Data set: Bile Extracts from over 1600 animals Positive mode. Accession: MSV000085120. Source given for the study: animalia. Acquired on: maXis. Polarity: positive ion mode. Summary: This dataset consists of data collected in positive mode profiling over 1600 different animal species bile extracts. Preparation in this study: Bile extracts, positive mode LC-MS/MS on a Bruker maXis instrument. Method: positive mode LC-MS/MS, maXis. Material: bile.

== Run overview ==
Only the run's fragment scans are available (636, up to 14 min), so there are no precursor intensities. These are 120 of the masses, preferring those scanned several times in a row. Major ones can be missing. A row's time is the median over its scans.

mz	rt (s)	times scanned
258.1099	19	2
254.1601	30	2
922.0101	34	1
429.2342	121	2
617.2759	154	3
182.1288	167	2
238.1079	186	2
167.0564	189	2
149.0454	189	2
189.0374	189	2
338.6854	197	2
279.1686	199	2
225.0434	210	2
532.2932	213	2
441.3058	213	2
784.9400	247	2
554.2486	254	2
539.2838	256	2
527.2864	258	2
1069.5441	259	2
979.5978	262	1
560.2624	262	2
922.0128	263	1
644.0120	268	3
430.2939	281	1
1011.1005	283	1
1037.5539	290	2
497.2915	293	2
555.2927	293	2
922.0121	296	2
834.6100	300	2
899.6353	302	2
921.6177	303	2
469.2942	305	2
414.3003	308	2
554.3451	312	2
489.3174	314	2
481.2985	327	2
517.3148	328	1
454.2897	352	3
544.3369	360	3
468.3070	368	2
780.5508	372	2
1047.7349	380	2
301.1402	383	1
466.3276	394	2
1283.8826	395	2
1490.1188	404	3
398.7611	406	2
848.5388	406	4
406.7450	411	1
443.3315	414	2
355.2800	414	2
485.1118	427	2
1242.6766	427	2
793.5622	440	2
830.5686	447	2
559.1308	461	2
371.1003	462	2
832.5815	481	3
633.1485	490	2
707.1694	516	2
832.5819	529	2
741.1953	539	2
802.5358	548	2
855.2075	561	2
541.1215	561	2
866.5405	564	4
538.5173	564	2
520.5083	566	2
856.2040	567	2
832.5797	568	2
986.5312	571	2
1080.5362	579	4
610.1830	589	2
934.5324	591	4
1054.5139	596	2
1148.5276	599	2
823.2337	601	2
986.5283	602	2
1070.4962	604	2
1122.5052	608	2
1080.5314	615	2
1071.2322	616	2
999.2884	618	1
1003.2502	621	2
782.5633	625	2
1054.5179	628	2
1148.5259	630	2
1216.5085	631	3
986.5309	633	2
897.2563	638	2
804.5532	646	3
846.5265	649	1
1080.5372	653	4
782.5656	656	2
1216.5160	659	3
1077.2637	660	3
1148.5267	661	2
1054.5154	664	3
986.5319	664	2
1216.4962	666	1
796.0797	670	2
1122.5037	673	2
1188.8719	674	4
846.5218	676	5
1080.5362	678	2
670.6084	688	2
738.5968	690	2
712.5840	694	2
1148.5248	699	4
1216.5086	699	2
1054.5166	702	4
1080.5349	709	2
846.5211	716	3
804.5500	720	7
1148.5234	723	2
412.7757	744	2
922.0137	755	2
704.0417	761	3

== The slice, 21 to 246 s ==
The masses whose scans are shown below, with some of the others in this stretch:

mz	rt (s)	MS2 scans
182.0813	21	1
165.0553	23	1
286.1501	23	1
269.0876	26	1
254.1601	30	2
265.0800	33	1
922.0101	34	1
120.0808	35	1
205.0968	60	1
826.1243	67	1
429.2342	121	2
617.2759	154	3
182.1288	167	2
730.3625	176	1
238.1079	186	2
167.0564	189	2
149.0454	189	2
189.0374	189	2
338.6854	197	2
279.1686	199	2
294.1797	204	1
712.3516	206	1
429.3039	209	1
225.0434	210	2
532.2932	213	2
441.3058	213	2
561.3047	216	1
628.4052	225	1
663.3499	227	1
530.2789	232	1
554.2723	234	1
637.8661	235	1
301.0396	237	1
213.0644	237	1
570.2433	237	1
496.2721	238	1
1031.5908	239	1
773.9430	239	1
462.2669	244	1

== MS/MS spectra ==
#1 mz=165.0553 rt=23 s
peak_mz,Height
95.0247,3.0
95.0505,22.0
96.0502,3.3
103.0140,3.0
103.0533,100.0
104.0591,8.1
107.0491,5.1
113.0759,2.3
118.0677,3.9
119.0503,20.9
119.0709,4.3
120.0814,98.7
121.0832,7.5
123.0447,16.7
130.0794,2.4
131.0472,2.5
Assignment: Precursor loses C2H2O to 123.0447, CH2O2 to 119.0503. By mass alone: 95.0505 C6H7O+.

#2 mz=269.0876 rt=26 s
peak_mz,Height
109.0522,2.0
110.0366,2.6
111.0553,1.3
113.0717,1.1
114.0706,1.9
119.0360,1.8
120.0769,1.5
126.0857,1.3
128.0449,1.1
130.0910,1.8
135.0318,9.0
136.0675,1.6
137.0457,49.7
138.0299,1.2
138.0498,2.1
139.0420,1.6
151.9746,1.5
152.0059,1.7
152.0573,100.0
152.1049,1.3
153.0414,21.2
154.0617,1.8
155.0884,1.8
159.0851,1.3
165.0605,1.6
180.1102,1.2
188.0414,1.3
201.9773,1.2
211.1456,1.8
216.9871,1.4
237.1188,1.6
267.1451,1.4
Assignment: [M+H]+ of C10H12N4O5, probably Inosine, O=c1nc[nH]c2c1ncn2C1OC(CO)C(O)C1O. Confidence 0.78. Class: Purine nucleosides.
Annotated peaks:
137.0457 C5H5N4O+ from *n1cnc2c(=O)nc[nH]c21
153.0414 C5H5N4O2+
Possible structures for C10H12N4O5 [M+H]+ (probability):
Inosine, O=c1nc[nH]c2c1ncn2C1OC(CO)C(O)C1O 78%
Allopurinol riboside, OCC1OC(n2ncc3c(O)ncnc32)C(O)C1O 4%
other 18%

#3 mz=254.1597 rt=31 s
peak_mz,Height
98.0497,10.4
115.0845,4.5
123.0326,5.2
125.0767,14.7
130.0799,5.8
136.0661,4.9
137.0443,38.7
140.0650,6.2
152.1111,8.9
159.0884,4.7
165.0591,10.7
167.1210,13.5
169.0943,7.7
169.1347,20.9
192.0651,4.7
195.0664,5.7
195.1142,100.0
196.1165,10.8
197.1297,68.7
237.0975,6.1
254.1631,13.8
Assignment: Likely formula C11H19N5O2 ([M+H]+, ion C11H20N5O2+). Confidence 0.92. Class: Carboxylic acids and derivatives. This scan alone may not settle the call.
Annotated peaks:
137.0443 C5H5N4O+
159.0884 C5H11N4O2+ (loss of C6H9N)
169.1347 C9H17N2O+ (loss of C2H3N3O)
195.1142 C10H15N2O2+ (loss of CH5N3)
197.1297 C10H17N2O2+ (loss of CH3N3)
254.1631 precursor
Possible structures for C11H19N5O2 [M+H]+ (probability):
Verpacamide A, NC(N)=NCCCC1NC(=O)C2CCCN2C1=O 46%
other 54%

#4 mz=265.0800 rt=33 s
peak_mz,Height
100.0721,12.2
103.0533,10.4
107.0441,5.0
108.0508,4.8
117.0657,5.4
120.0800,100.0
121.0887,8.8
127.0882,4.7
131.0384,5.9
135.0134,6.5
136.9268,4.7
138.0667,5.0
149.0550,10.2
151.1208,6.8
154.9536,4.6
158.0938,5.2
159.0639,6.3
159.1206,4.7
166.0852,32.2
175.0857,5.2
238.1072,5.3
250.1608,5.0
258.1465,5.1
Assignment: Tentative formulas, best first: C12H13N2O5+, score 0.36.

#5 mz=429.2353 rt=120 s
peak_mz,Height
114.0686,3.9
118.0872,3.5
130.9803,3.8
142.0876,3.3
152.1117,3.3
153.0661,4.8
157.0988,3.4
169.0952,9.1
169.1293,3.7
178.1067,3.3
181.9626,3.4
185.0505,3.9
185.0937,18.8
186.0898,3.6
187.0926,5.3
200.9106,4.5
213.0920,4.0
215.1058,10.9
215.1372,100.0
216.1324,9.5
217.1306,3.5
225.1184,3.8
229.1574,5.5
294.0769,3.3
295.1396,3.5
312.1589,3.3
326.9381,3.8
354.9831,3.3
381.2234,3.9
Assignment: Likely formula C19H32N4O7 ([M+H]+, ion C19H33N4O7+). Confidence 0.93. Class: Polypeptides. This scan alone may not settle the call.
Annotated peaks:
153.0661 C7H9N2O2+
169.0952 C8H13N2O2+
213.0920 C14H13O2+
215.1058 C14H15O2+
215.1372 C10H19N2O3+
216.1324 C9H18N3O3+
229.1574 C16H21O+
Possible structures for C19H32N4O7 [M+H]+ (probability):
CC(C)C(N)C(=O)NC(CC(=O)O)C(=O)N1CCCC1C(=O)NC(C(=O)O)C(C)C (in silico) 15%
other 85%

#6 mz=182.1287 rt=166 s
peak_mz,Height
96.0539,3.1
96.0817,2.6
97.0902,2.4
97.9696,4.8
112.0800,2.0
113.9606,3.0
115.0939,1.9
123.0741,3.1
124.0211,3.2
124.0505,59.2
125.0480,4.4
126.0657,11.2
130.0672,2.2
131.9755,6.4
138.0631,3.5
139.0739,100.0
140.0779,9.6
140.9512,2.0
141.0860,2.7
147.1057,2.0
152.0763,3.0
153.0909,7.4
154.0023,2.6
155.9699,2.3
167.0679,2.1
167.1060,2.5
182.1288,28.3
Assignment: Best ion formula, uncertain: C9H16N3O+. This spectrum alone may not be enough to confirm it. Confidence 0.60.
Annotated peaks:
124.0505 C5H6N3O+ (loss of C4H10)
126.0657 C5H8N3O+ (loss of C4H8)
182.1288 precursor

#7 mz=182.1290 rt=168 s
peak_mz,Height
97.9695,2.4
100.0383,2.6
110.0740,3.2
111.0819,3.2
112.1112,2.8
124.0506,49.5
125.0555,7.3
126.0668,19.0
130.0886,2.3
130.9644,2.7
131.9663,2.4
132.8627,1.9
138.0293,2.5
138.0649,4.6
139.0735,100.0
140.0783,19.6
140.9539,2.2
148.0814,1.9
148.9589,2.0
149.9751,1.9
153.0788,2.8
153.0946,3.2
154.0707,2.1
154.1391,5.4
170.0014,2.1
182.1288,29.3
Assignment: Precursor loses C4H8 to 126.0668. Tentative formulas, best first: C9H16N3O+, score 0.28.

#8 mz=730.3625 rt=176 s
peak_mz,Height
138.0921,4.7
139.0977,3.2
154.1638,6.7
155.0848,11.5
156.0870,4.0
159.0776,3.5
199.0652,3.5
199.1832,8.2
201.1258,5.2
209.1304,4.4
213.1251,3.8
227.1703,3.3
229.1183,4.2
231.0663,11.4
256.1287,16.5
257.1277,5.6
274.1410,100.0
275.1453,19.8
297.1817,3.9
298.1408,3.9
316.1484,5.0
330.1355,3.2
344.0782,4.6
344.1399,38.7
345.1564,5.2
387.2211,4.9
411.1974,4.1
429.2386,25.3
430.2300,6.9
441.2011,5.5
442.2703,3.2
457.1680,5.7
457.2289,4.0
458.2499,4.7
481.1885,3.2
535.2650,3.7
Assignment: Tentative formulas, best first: C35H56NO15+, score 0.20.

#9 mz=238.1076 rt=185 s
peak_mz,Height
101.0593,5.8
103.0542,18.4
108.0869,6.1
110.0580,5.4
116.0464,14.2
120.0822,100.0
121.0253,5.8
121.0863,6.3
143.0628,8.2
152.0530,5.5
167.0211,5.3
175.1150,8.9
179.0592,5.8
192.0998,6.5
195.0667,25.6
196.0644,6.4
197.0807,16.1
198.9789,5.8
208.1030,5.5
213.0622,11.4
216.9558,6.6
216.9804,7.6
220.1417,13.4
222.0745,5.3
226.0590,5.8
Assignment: Likely formula C12H15NO4 ([M+H]+, ion C12H16NO4+). Confidence 0.80.
Annotated peaks:
101.0593 C5H9O2+
103.0542 C8H7+
120.0822 C8H10N+
192.0998 C11H14NO2+ (loss of CH2O2)
195.0667 C10H11O4+ (loss of C2H5N)
197.0807 C10H13O4+ (loss of C2H3N)
222.0745 C11H12NO4+ (loss of CH4)
Possible structures for C12H15NO4 [M+H]+ (probability):
N-lactoyl-phenylalanine, CC(O)C(=O)NC(Cc1ccccc1)C(=O)O 16%
other 84%

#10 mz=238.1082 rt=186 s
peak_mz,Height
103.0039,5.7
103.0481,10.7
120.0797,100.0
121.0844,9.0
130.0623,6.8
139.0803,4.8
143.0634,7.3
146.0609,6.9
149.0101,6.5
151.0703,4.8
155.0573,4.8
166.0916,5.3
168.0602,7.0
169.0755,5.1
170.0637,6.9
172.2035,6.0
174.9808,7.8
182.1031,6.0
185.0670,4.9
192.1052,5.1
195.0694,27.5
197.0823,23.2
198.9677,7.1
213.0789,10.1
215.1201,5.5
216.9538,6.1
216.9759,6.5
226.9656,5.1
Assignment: Best ion formula, uncertain: C12H16NO4+. Confidence 0.54.
Annotated peaks:
103.0039 C3H3O4+
120.0797 C8H10N+
146.0609 C9H8NO+ (loss of C3H8O3)
197.0823 C10H13O4+ (loss of C2H3N)
Possible structures for C12H15NO4 [M+H]+ (probability):
3-hydroxypropionyl phenylalanine, O=C(CCO)NC(Cc1ccccc1)C(=O)O 22%
other 78%

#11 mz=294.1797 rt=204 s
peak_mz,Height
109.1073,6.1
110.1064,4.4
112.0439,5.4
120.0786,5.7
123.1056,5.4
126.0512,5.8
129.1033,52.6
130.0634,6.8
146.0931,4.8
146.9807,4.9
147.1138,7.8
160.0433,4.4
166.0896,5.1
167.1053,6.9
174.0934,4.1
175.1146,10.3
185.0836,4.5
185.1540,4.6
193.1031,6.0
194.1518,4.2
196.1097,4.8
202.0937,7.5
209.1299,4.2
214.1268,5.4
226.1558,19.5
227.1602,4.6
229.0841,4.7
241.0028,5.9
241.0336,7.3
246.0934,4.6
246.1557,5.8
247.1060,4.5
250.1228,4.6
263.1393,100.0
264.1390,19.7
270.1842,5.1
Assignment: Precursor loses CH5N to 263.1393. Tentative formulas, best first: C15H24N3O3+, score 0.26.

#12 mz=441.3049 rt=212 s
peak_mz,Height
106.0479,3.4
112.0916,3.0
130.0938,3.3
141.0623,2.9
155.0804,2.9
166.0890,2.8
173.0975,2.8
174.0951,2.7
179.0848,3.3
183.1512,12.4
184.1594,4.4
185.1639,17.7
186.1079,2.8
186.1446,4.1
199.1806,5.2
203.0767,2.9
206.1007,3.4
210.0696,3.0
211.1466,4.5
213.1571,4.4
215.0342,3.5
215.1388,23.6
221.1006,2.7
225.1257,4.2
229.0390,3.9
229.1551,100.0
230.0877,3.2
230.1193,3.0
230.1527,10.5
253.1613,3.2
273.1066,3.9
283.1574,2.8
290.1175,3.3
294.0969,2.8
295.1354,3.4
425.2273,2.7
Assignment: Likely formula C22H40N4O5 ([M+H]+, ion C22H41N4O5+). Confidence 0.76.
Annotated peaks:
185.1639 C10H21N2O+
199.1806 C11H23N2O+
211.1466 C16H19+
215.1388 C10H19N2O3+
229.1551 C11H21N2O3+
230.1527 C15H20NO+
Possible structures for C22H40N4O5 [M+H]+ (probability):
CCC(C)C(N)C(=O)NC(C(=O)N1CCCC1C(=O)NC(C(=O)O)C(C)CC)C(C)C (in silico) 6%
CCC(C)C(NC(=O)C1CCCN1C(=O)C(CC(C)C)NC(=O)C(N)C(C)C)C(=O)O (in silico) 4%
other 90%

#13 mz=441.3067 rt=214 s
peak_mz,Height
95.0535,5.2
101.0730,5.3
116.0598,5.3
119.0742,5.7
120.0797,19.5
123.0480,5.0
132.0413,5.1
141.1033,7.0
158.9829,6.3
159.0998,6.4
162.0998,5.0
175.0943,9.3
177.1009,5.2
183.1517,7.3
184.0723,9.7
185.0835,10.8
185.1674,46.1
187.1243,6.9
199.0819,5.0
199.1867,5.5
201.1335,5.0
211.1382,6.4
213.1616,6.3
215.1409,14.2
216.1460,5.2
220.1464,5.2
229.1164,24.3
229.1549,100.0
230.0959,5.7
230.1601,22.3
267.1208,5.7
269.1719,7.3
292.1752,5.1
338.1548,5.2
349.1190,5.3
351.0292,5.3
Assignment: Likely formula C22H40N4O5 ([M+H]+, ion C22H41N4O5+). This scan alone may not settle the call. Confidence 0.71.
Annotated peaks:
120.0797 C8H10N+
132.0413 C3H6N3O3+
141.1033 C7H13N2O+
177.1009 C10H13N2O+
187.1243 C12H15N2+
199.0819 C7H11N4O3+
201.1335 C8H17N4O2+
211.1382 C6H19N4O4+
229.1164 C10H17N2O4+
229.1549 C11H21N2O3+
230.0959 C17H12N+
267.1208 C14H19O5+
269.1719 C15H25O4+

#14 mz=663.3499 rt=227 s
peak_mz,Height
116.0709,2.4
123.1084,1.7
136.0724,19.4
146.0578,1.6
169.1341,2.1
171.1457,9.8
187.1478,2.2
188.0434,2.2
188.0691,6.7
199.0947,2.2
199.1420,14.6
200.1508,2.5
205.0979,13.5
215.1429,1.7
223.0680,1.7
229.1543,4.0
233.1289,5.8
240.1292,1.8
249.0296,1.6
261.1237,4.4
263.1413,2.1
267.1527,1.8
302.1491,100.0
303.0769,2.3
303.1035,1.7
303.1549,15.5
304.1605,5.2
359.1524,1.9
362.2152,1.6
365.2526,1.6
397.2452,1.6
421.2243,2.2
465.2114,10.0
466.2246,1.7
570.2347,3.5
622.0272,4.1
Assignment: Likely Tynorphin, CC(C)C(N)C(=O)NC(C(=O)NC(Cc1ccc(O)cc1)C(=O)N1CCCC1C(=O)NC(Cc1c[nH]c2ccccc12)C(=O)O)C(C)C or a close isomer (C35H46N6O7, [M+H]+). Confidence 0.73. Class: Polypeptides.
Annotated peaks:
136.0724 C3H10N3O3+
205.0979 C11H13N2O2+
229.1543 C11H21N2O3+
233.1289 C13H17N2O2+
261.1237 C14H17N2O3+
302.1491 C16H20N3O3+

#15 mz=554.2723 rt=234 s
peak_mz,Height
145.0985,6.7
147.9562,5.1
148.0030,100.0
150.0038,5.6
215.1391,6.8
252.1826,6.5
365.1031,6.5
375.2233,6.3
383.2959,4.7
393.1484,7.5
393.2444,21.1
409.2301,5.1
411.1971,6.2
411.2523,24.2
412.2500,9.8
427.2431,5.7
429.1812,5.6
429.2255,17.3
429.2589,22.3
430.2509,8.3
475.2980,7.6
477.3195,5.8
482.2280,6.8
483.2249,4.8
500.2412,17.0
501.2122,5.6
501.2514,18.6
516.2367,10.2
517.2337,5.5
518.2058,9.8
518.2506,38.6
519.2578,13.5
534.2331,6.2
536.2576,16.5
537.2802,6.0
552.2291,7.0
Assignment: Likely formula C26H45NO8S ([M+Na]+, ion C26H45NNaO8S+). Confidence 0.88. Class: Steroids and steroid derivatives.
Annotated peaks:
150.0038 C3H4NO6+
215.1391 C13H20NaO+
252.1826 C11H26NO5+
365.1031 C16H22NaO6S+
393.1484 C18H26NaO8+
429.2589 C24H38NaO5+
475.2980 C26H44NaO6+ (loss of HNO2S)
Possible structures for C26H45NO8S [M+Na]+ (probability):
CC(CCC(=O)NCCS(=O)(=O)O)C1CCC2C3C(O)C(O)C4CC(O)CCC4(C)C3CC(O)C12C (in silico) 7%
CC(CCC(=O)NCCS(=O)(=O)O)C1CCC2C3C(O)CC4C(O)C(O)CCC4(C)C3CC(O)C12C 5%
CC(CCC(=O)NCCS(=O)(=O)O)C1C(O)CC2C3C(O)CC4CC(O)CCC4(C)C3CC(O)C21C (in silico) 4%
other 84%

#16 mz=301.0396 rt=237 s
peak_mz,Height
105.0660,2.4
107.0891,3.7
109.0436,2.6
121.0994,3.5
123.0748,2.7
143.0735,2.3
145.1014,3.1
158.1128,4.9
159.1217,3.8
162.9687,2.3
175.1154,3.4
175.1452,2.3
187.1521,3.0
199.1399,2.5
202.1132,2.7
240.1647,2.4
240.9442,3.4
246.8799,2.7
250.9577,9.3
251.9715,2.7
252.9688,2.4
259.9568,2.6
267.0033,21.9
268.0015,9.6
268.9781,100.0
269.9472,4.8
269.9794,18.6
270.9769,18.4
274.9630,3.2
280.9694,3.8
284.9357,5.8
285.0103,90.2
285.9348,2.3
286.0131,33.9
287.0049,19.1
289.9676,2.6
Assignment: Likely siloxane background ion. Confidence 0.95.

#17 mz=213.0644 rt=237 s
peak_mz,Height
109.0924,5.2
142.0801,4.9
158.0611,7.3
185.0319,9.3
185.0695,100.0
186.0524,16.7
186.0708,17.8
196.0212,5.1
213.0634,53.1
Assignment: Precursor loses HCN to 186.0524, CO to 185.0695. Tentative formulas, best first: C12H9N2O2+, score 0.54. The first would be C12H8N2O2 as [M+H]+. Under C12H9N2O2+: fragments: 185.0695 C11H9N2O+, 158.0611 C10H8NO+.

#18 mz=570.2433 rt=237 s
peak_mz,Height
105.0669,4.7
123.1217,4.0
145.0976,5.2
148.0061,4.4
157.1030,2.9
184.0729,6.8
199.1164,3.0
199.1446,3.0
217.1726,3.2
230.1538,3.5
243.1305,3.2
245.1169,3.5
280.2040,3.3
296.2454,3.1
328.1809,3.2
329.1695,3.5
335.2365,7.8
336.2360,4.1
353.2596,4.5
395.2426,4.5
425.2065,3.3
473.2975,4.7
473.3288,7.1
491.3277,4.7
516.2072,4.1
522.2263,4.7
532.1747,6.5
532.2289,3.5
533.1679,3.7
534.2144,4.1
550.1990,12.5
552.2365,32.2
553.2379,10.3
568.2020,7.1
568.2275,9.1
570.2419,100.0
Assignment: Appears at about the same time as scan 15, and together they fit one molecule, C26H45NO8S, as [M+Na]+ there and [M+K]+ here. From this scan alone: Precursor loses H2O to 552.2365. Tentative formulas, best first: C29H36N3O9+, score 0.30.

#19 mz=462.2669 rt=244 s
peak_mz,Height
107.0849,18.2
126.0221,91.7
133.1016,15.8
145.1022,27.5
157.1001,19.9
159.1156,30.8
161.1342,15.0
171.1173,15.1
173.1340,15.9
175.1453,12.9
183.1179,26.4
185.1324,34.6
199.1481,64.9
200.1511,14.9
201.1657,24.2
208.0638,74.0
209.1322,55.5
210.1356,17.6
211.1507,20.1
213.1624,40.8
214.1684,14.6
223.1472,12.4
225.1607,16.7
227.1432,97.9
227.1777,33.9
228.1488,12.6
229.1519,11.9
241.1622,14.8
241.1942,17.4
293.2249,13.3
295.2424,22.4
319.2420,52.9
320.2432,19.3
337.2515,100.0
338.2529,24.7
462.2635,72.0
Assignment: Best ion formula, uncertain: C26H40NO4S+. Confidence 0.64.
Annotated peaks:
107.0849 C8H11+
126.0221 C2H8NO3S+
133.1016 C10H13+
145.1022 C11H13+
157.1001 C12H13+
159.1156 C12H15+
161.1342 C9H21S+
171.1173 C13H15+
185.1324 C14H17+
199.1481 C15H19+
201.1657 C12H25S+
208.0638 C7H14NO4S+
209.1322 C16H17+
211.1507 C13H23S+
213.1624 C16H21+
223.1472 C17H19+
227.1432 C16H19O+
227.1777 C17H23+
241.1622 C14H25OS+
241.1942 C18H25+
293.2249 C22H29+
337.2515 C24H33O+
462.2635 precursor

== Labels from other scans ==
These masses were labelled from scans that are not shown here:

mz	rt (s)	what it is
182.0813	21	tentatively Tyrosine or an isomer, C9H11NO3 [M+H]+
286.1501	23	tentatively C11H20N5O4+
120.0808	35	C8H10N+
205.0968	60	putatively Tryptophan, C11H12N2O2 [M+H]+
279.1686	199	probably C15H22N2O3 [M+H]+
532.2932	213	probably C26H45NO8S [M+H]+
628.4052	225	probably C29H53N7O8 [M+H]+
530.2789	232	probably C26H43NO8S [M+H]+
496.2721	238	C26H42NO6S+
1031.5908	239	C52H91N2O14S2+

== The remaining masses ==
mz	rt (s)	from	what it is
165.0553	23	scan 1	not assigned
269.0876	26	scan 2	likely Inosine, C10H12N4O5 [M+H]+
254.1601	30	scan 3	probably C11H19N5O2 [M+H]+
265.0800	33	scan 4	not assigned
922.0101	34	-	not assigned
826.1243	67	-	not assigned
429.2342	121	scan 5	probably C19H32N4O7 [M+H]+
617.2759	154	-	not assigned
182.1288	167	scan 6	tentatively C9H16N3O+
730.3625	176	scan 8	not assigned
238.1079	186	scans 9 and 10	probably C12H15NO4 [M+H]+
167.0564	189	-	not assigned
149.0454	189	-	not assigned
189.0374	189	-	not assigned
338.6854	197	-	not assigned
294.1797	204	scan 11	not assigned
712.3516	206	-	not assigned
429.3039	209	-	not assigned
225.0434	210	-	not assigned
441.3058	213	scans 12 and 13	probably C22H40N4O5 [M+H]+
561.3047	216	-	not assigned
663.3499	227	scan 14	likely Tynorphin or an isomer, C35H46N6O7 [M+H]+
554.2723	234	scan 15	probably C26H45NO8S [M+Na]+
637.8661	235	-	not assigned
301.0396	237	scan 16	probably a siloxane background ion
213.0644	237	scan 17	not assigned
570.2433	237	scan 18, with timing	probably [M+K]+ of the molecule that gives 554.2723 (C26H45NO8S)
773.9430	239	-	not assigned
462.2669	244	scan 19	tentatively C26H40NO4S+

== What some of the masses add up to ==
- At 234 s, 2 masses probably come from one molecule, C26H45NO8S: 554.2723 [M+Na]+ and 570.2433 [M+K]+.